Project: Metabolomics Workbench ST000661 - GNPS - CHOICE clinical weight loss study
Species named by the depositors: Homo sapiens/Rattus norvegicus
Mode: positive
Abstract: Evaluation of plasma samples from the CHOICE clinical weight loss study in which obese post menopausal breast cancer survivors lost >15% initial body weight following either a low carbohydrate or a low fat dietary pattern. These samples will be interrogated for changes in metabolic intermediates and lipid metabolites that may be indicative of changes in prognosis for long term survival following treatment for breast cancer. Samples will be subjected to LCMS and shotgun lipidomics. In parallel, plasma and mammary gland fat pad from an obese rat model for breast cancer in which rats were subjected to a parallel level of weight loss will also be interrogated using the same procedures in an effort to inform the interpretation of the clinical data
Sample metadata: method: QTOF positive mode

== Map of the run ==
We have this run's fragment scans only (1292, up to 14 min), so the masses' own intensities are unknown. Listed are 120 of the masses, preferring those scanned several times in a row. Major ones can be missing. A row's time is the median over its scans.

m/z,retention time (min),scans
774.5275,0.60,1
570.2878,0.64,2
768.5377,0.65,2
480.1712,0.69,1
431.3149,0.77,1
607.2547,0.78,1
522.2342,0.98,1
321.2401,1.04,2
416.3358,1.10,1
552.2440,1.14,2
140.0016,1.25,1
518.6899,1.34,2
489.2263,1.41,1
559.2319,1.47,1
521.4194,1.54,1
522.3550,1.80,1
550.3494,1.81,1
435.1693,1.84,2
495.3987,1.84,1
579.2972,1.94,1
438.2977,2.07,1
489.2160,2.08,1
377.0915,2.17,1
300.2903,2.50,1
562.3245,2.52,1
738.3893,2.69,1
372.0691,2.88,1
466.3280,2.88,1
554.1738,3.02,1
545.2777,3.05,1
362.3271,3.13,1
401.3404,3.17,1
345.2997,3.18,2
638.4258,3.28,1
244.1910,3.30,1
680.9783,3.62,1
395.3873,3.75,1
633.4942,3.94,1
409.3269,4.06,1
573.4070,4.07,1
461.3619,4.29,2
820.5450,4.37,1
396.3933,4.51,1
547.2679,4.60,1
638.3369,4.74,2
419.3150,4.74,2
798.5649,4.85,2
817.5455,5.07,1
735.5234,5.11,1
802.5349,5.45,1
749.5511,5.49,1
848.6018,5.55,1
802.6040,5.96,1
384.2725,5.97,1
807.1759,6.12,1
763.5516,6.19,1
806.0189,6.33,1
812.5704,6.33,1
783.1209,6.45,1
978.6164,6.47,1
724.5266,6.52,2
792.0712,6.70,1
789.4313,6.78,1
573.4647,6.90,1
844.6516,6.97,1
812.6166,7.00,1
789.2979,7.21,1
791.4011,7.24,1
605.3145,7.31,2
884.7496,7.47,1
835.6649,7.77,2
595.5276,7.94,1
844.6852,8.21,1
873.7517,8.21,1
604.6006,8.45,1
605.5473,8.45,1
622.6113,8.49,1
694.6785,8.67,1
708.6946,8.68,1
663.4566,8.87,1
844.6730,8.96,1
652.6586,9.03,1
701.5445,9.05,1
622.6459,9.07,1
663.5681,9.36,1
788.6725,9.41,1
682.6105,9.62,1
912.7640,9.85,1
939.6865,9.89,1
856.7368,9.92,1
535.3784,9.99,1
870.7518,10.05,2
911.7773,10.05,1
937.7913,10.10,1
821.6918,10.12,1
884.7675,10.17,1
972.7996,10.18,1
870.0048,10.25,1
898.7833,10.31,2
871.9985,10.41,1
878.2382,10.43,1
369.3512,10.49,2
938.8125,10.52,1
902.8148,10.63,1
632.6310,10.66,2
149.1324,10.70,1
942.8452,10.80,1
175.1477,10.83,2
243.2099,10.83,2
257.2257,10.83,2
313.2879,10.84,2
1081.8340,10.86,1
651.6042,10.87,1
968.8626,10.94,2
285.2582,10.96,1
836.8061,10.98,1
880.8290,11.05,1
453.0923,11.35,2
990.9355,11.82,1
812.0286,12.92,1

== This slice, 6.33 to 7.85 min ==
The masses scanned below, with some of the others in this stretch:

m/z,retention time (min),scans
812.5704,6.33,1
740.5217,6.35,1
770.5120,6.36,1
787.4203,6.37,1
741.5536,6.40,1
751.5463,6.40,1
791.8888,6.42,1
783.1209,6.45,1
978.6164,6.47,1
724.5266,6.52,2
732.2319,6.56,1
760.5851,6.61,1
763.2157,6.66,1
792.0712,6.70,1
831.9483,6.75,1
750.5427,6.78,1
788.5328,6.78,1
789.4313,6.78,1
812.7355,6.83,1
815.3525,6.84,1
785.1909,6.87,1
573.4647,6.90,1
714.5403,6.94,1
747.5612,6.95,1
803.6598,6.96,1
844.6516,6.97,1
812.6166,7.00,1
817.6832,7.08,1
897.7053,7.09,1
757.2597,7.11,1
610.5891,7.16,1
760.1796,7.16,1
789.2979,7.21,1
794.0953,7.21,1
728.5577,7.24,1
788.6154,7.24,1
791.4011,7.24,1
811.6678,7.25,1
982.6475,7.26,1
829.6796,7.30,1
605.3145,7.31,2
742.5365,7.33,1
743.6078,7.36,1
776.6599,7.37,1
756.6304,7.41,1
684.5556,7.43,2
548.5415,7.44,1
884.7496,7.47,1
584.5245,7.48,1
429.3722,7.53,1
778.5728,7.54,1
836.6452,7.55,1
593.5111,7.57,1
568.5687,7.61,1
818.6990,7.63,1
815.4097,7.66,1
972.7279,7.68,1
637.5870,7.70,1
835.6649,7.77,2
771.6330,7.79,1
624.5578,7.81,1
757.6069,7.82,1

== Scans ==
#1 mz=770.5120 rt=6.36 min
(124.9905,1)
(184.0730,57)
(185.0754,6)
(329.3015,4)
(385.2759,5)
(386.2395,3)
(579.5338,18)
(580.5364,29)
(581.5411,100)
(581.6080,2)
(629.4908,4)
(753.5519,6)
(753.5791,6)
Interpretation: Best ion formula, uncertain: C43H74NNaO7P+. Another ion of the same compound would help confirm this.

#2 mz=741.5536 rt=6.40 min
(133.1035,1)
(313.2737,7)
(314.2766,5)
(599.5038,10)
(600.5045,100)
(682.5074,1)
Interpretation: Best ion formula, uncertain: C41H78N2O7P+. Another ion of the same compound would help confirm this.
Peak assignments:
- 313.2737: C19H37O3+

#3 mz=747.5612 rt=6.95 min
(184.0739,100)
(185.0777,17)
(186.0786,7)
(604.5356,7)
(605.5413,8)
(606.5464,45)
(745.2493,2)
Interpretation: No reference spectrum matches. Ranked ion formulas (unconfirmed): C40H80N2O8P+, score 0.12. Mass differences fit C2H8NO4P to 606.5464.

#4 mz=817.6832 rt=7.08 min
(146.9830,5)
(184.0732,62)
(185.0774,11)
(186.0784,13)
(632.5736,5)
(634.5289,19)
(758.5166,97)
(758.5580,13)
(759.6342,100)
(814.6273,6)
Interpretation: A weak lead: SM 41:1;O3, C46H93N2O7P, [M+H]+. A better scan would help confirm this.
Peak assignments:
- 759.6342: C43H88N2O6P+ loss of C3H6O
- 632.5736: C37H79NO4P+
- 184.0732: C5H15NO4P+

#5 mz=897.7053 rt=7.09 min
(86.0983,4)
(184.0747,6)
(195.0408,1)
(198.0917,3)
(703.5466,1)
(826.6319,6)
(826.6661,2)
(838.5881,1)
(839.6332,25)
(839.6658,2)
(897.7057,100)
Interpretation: Best ion formula, uncertain: C51H98N2O8P+.
Peak assignments:
- 897.7057: C51H98N2O8P+ precursor
- 839.6658: C48H92N2O7P+ loss of C3H6O
- 839.6332: C47H88N2O8P+ loss of C4H10
- 826.6661: C48H93NO7P+ loss of C3H5NO
- 826.6319: C47H89NO8P+ loss of C4H9N
- 198.0917: C13H12NO+

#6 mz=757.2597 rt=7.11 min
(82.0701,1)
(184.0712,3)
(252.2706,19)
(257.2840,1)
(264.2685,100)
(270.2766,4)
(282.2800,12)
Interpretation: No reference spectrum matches. Ranked ion formulas (unconfirmed): C28H45N4O20+, score 0.18.

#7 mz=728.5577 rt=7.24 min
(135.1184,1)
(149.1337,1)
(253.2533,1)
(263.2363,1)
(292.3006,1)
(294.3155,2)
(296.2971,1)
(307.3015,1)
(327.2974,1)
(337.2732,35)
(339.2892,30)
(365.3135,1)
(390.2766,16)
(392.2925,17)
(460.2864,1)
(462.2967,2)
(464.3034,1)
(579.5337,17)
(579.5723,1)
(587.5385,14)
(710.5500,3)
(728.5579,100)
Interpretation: C41H79NO7P+; most likely C41H78NO7P as [M+H]+. No structure assigned.
Peak assignments:
- 728.5579: C41H79NO7P+ precursor
- 710.5500: C41H77NO6P+ loss of H2O
- 587.5385: C39H71O3+
- 579.5337: C37H71O4+
- 462.2967: C23H45NO6P+
- 390.2766: C20H41NO4P+
- 339.2892: C21H39O3+
- 337.2732: C21H37O3+
- 294.3155: C20H40N+
- 292.3006: C20H38N+
- 253.2533: C17H33O+

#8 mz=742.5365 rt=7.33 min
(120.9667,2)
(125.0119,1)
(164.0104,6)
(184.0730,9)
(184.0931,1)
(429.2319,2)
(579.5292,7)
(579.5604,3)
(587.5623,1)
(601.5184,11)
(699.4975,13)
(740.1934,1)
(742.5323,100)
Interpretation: Ion formula C39H78NNaO8P+; adduct and structure open.
Peak assignments:
- 742.5323: C39H78NNaO8P+ precursor
- 699.4975: C37H73NaO8P+ loss of C2H5N
- 601.5184: C37H70NaO4+

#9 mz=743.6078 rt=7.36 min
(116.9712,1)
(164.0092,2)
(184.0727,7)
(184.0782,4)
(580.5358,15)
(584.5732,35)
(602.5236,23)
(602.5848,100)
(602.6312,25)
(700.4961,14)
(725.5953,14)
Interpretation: Best ion formula, uncertain: C42H84N2O6P+. A better scan would help confirm this.
Peak assignments:
- 725.5953: C42H82N2O5P+ loss of H2O
- 602.5848: C40H76NO2+
- 184.0727: C5H15NO4P+

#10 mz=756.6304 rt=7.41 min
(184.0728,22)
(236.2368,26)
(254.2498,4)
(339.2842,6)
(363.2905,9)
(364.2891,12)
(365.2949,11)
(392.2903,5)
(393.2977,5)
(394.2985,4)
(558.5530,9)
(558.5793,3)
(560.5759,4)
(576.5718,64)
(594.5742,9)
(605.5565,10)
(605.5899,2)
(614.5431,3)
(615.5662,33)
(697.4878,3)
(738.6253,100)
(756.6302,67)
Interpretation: C44H86NO8+; most likely C44H85NO8 as [M+H]+. No structure assigned. Class: Sphingolipids.
Peak assignments:
- 756.6302: C44H86NO8+ precursor
- 738.6253: C44H84NO7+ loss of H2O
- 576.5718: C38H74NO2+
- 393.2977: C24H41O4+
- 365.2949: C22H39NO3+•
- 363.2905: C23H39O3+
- 236.2368: C16H30N+

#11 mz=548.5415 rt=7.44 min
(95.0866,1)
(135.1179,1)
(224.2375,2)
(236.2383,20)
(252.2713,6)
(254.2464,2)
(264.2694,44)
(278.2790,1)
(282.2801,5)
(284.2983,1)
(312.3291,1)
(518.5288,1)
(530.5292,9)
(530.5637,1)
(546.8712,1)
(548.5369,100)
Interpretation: Cer 36:1;O2, C36H71NO3, [M+H-H2O]+; ceramide by its class-specific fragments.
Peak assignments:
- 548.5369: C36H70NO2+ precursor
- 530.5292: C36H68NO+ loss of H2O
- 282.2801: C18H36NO+
- 264.2694: C18H34N+
- 254.2464: C16H32NO+
- 236.2383: C16H30N+
- 224.2375: C15H30N+

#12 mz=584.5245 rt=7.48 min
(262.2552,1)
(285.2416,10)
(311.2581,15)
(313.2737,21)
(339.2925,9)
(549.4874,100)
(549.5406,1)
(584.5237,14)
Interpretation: diacylglycerol; DG 32:1; C35H66O5; [M+NH4]+.
Peak assignments:
- 584.5237: C35H70NO5+ precursor
- 549.4874: C35H65O4+ loss of H2O + NH3
- 313.2737: C19H37O3+
- 311.2581: C19H35O3+
- 285.2416: C17H33O3+

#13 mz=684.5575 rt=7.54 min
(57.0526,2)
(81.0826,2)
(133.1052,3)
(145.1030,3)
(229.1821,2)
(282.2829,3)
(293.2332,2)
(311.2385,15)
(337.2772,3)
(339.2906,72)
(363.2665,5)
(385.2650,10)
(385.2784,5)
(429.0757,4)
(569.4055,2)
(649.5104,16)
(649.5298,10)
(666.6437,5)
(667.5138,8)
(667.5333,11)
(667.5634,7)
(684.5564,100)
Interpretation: C43H74NO5+; most likely C43H70O5 as [M+NH4]+. No structure assigned.
Peak assignments:
- 684.5564: C43H74NO5+ precursor
- 667.5333: C43H71O5+ loss of NH3
- 363.2665: C26H35O+
- 339.2906: C21H39O3+
- 311.2385: C22H31O+

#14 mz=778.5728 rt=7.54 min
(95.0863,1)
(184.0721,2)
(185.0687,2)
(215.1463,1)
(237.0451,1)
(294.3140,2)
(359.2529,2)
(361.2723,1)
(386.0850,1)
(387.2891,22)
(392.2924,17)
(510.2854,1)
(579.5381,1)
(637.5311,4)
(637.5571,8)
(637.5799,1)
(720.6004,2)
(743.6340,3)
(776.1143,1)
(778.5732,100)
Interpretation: Ion formula C45H81NO7P+; adduct and structure open. Class: Glycerophospholipids.
Peak assignments:
- 778.5732: C45H81NO7P+ precursor
- 637.5571: C43H73O3+
- 637.5311: C39H74O4P+
- 392.2924: C20H43NO4P+
- 387.2891: C25H39O3+
- 361.2723: C23H37O3+
- 294.3140: C20H40N+

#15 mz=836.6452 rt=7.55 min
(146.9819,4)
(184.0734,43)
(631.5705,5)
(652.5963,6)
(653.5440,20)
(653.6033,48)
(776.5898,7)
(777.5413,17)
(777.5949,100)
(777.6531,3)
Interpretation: Best ion formula, uncertain: C47H92NNaO7P+.

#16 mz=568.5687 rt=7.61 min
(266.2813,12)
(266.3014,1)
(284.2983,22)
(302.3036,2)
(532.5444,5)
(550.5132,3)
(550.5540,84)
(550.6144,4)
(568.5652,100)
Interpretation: Lipid Cer 36:0;O2 (C36H73NO3, [M+H]+), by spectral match.
Peak assignments:
- 568.5652: C36H74NO3+ precursor
- 550.5540: C36H72NO2+ loss of H2O
- 532.5444: C36H70NO+ loss of 2 H2O
- 302.3036: C18H40NO2+

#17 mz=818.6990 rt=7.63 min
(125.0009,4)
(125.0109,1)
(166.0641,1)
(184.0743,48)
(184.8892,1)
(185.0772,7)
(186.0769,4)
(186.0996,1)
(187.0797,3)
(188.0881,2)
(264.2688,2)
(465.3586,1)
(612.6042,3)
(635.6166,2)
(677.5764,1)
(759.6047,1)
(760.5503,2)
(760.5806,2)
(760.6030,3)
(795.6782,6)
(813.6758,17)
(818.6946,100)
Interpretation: Level 3: PC O-39:0 | C47H96NO7P | [M+H]+. Only the total of carbons and double bonds is known.
Peak assignments:
- 818.6946: C47H97NO7P+ precursor
- 184.0743: C5H15NO4P+
- 125.0009: C2H6O4P+

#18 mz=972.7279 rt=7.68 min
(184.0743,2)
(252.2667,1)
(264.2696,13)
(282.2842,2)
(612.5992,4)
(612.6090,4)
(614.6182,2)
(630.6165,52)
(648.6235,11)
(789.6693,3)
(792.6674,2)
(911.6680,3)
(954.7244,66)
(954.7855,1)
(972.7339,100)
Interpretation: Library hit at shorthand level: Hex2Cer 18:1;O2/24:1 | C54H101NO13 | [M+H]+.
Peak assignments:
- 972.7339: C54H102NO13+ precursor
- 954.7244: C54H100NO12+ loss of H2O
- 630.6165: C42H80NO2+
- 612.6090: C42H78NO+
- 264.2696: C18H34N+

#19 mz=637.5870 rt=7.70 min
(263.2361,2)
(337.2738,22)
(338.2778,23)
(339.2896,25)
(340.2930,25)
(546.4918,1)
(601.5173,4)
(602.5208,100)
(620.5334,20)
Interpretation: Best ion formula, uncertain: C39H77N2O4+. Some main peaks are unassigned, so the spectrum may be mixed.

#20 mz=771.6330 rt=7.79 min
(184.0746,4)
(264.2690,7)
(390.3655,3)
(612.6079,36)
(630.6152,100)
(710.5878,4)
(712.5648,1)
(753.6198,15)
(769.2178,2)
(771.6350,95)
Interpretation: C44H88N2O6P+; most likely C44H87N2O6P as [M+H]+. No structure assigned.
Peak assignments:
- 771.6350: C44H88N2O6P+ precursor
- 710.5878: C42H81NO5P+ loss of C2H7NO
- 630.6152: C42H80NO2+
- 612.6079: C42H78NO+
- 264.2690: C18H34N+

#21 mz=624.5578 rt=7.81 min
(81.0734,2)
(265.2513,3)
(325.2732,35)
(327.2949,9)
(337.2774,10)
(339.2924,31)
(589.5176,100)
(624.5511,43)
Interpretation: Ion formula C38H74NO5+; adduct and structure open.
Peak assignments:
- 624.5511: C38H74NO5+ precursor
- 589.5176: C38H69O4+ loss of H2O + NH3
- 339.2924: C24H37N+•
- 337.2774: C24H35N+•
- 325.2732: C20H37O3+

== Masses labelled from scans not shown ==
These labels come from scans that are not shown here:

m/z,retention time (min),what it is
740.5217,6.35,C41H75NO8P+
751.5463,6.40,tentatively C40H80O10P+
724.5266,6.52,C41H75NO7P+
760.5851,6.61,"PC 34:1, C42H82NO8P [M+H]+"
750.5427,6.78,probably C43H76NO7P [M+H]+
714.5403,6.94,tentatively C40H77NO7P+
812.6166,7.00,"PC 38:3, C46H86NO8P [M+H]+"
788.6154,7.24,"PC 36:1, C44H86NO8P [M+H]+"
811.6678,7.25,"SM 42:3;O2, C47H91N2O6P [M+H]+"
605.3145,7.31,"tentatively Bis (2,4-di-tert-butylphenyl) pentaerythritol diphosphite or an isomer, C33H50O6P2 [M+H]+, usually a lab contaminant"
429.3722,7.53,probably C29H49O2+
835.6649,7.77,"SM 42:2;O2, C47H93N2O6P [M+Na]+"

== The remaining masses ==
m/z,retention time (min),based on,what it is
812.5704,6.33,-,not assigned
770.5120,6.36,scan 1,tentatively C43H74NNaO7P+
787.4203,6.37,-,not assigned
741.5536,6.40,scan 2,tentatively C41H78N2O7P+
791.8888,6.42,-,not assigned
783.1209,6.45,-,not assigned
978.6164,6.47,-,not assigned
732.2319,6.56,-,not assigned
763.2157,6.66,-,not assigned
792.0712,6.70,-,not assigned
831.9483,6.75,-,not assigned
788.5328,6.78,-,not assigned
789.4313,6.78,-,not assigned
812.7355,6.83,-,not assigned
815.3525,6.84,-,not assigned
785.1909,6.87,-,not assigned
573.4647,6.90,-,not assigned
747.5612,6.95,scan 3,not assigned
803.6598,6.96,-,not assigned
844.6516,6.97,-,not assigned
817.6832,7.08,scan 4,"tentatively SM 41:1;O3, C46H93N2O7P [M+H]+"
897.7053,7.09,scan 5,tentatively C51H98N2O8P+
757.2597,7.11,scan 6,not assigned
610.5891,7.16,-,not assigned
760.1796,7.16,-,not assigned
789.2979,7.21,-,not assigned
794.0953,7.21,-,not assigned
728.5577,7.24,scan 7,probably C41H78NO7P [M+H]+
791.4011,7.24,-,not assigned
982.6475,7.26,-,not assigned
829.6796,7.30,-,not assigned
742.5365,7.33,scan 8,C39H78NNaO8P+
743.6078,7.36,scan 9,tentatively C42H84N2O6P+
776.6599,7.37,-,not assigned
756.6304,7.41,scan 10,probably C44H85NO8 [M+H]+
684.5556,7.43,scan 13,probably C43H70O5 [M+NH4]+
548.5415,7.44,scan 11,"Cer 36:1;O2, C36H71NO3 [M+H-H2O]+"
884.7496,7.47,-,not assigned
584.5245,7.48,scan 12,"DG 32:1, C35H66O5 [M+NH4]+"
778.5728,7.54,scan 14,C45H81NO7P+
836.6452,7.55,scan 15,tentatively C47H92NNaO7P+
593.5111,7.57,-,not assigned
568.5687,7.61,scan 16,"putatively Cer 36:0;O2, C36H73NO3 [M+H]+"
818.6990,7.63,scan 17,"PC O-39:0, C47H96NO7P [M+H]+"
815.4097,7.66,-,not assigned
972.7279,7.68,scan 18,"putatively Hex2Cer 18:1;O2/24:1, C54H101NO13 [M+H]+"
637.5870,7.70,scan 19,tentatively C39H77N2O4+ (the spectrum may be mixed)
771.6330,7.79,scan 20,probably C44H87N2O6P [M+H]+
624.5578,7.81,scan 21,C38H74NO5+
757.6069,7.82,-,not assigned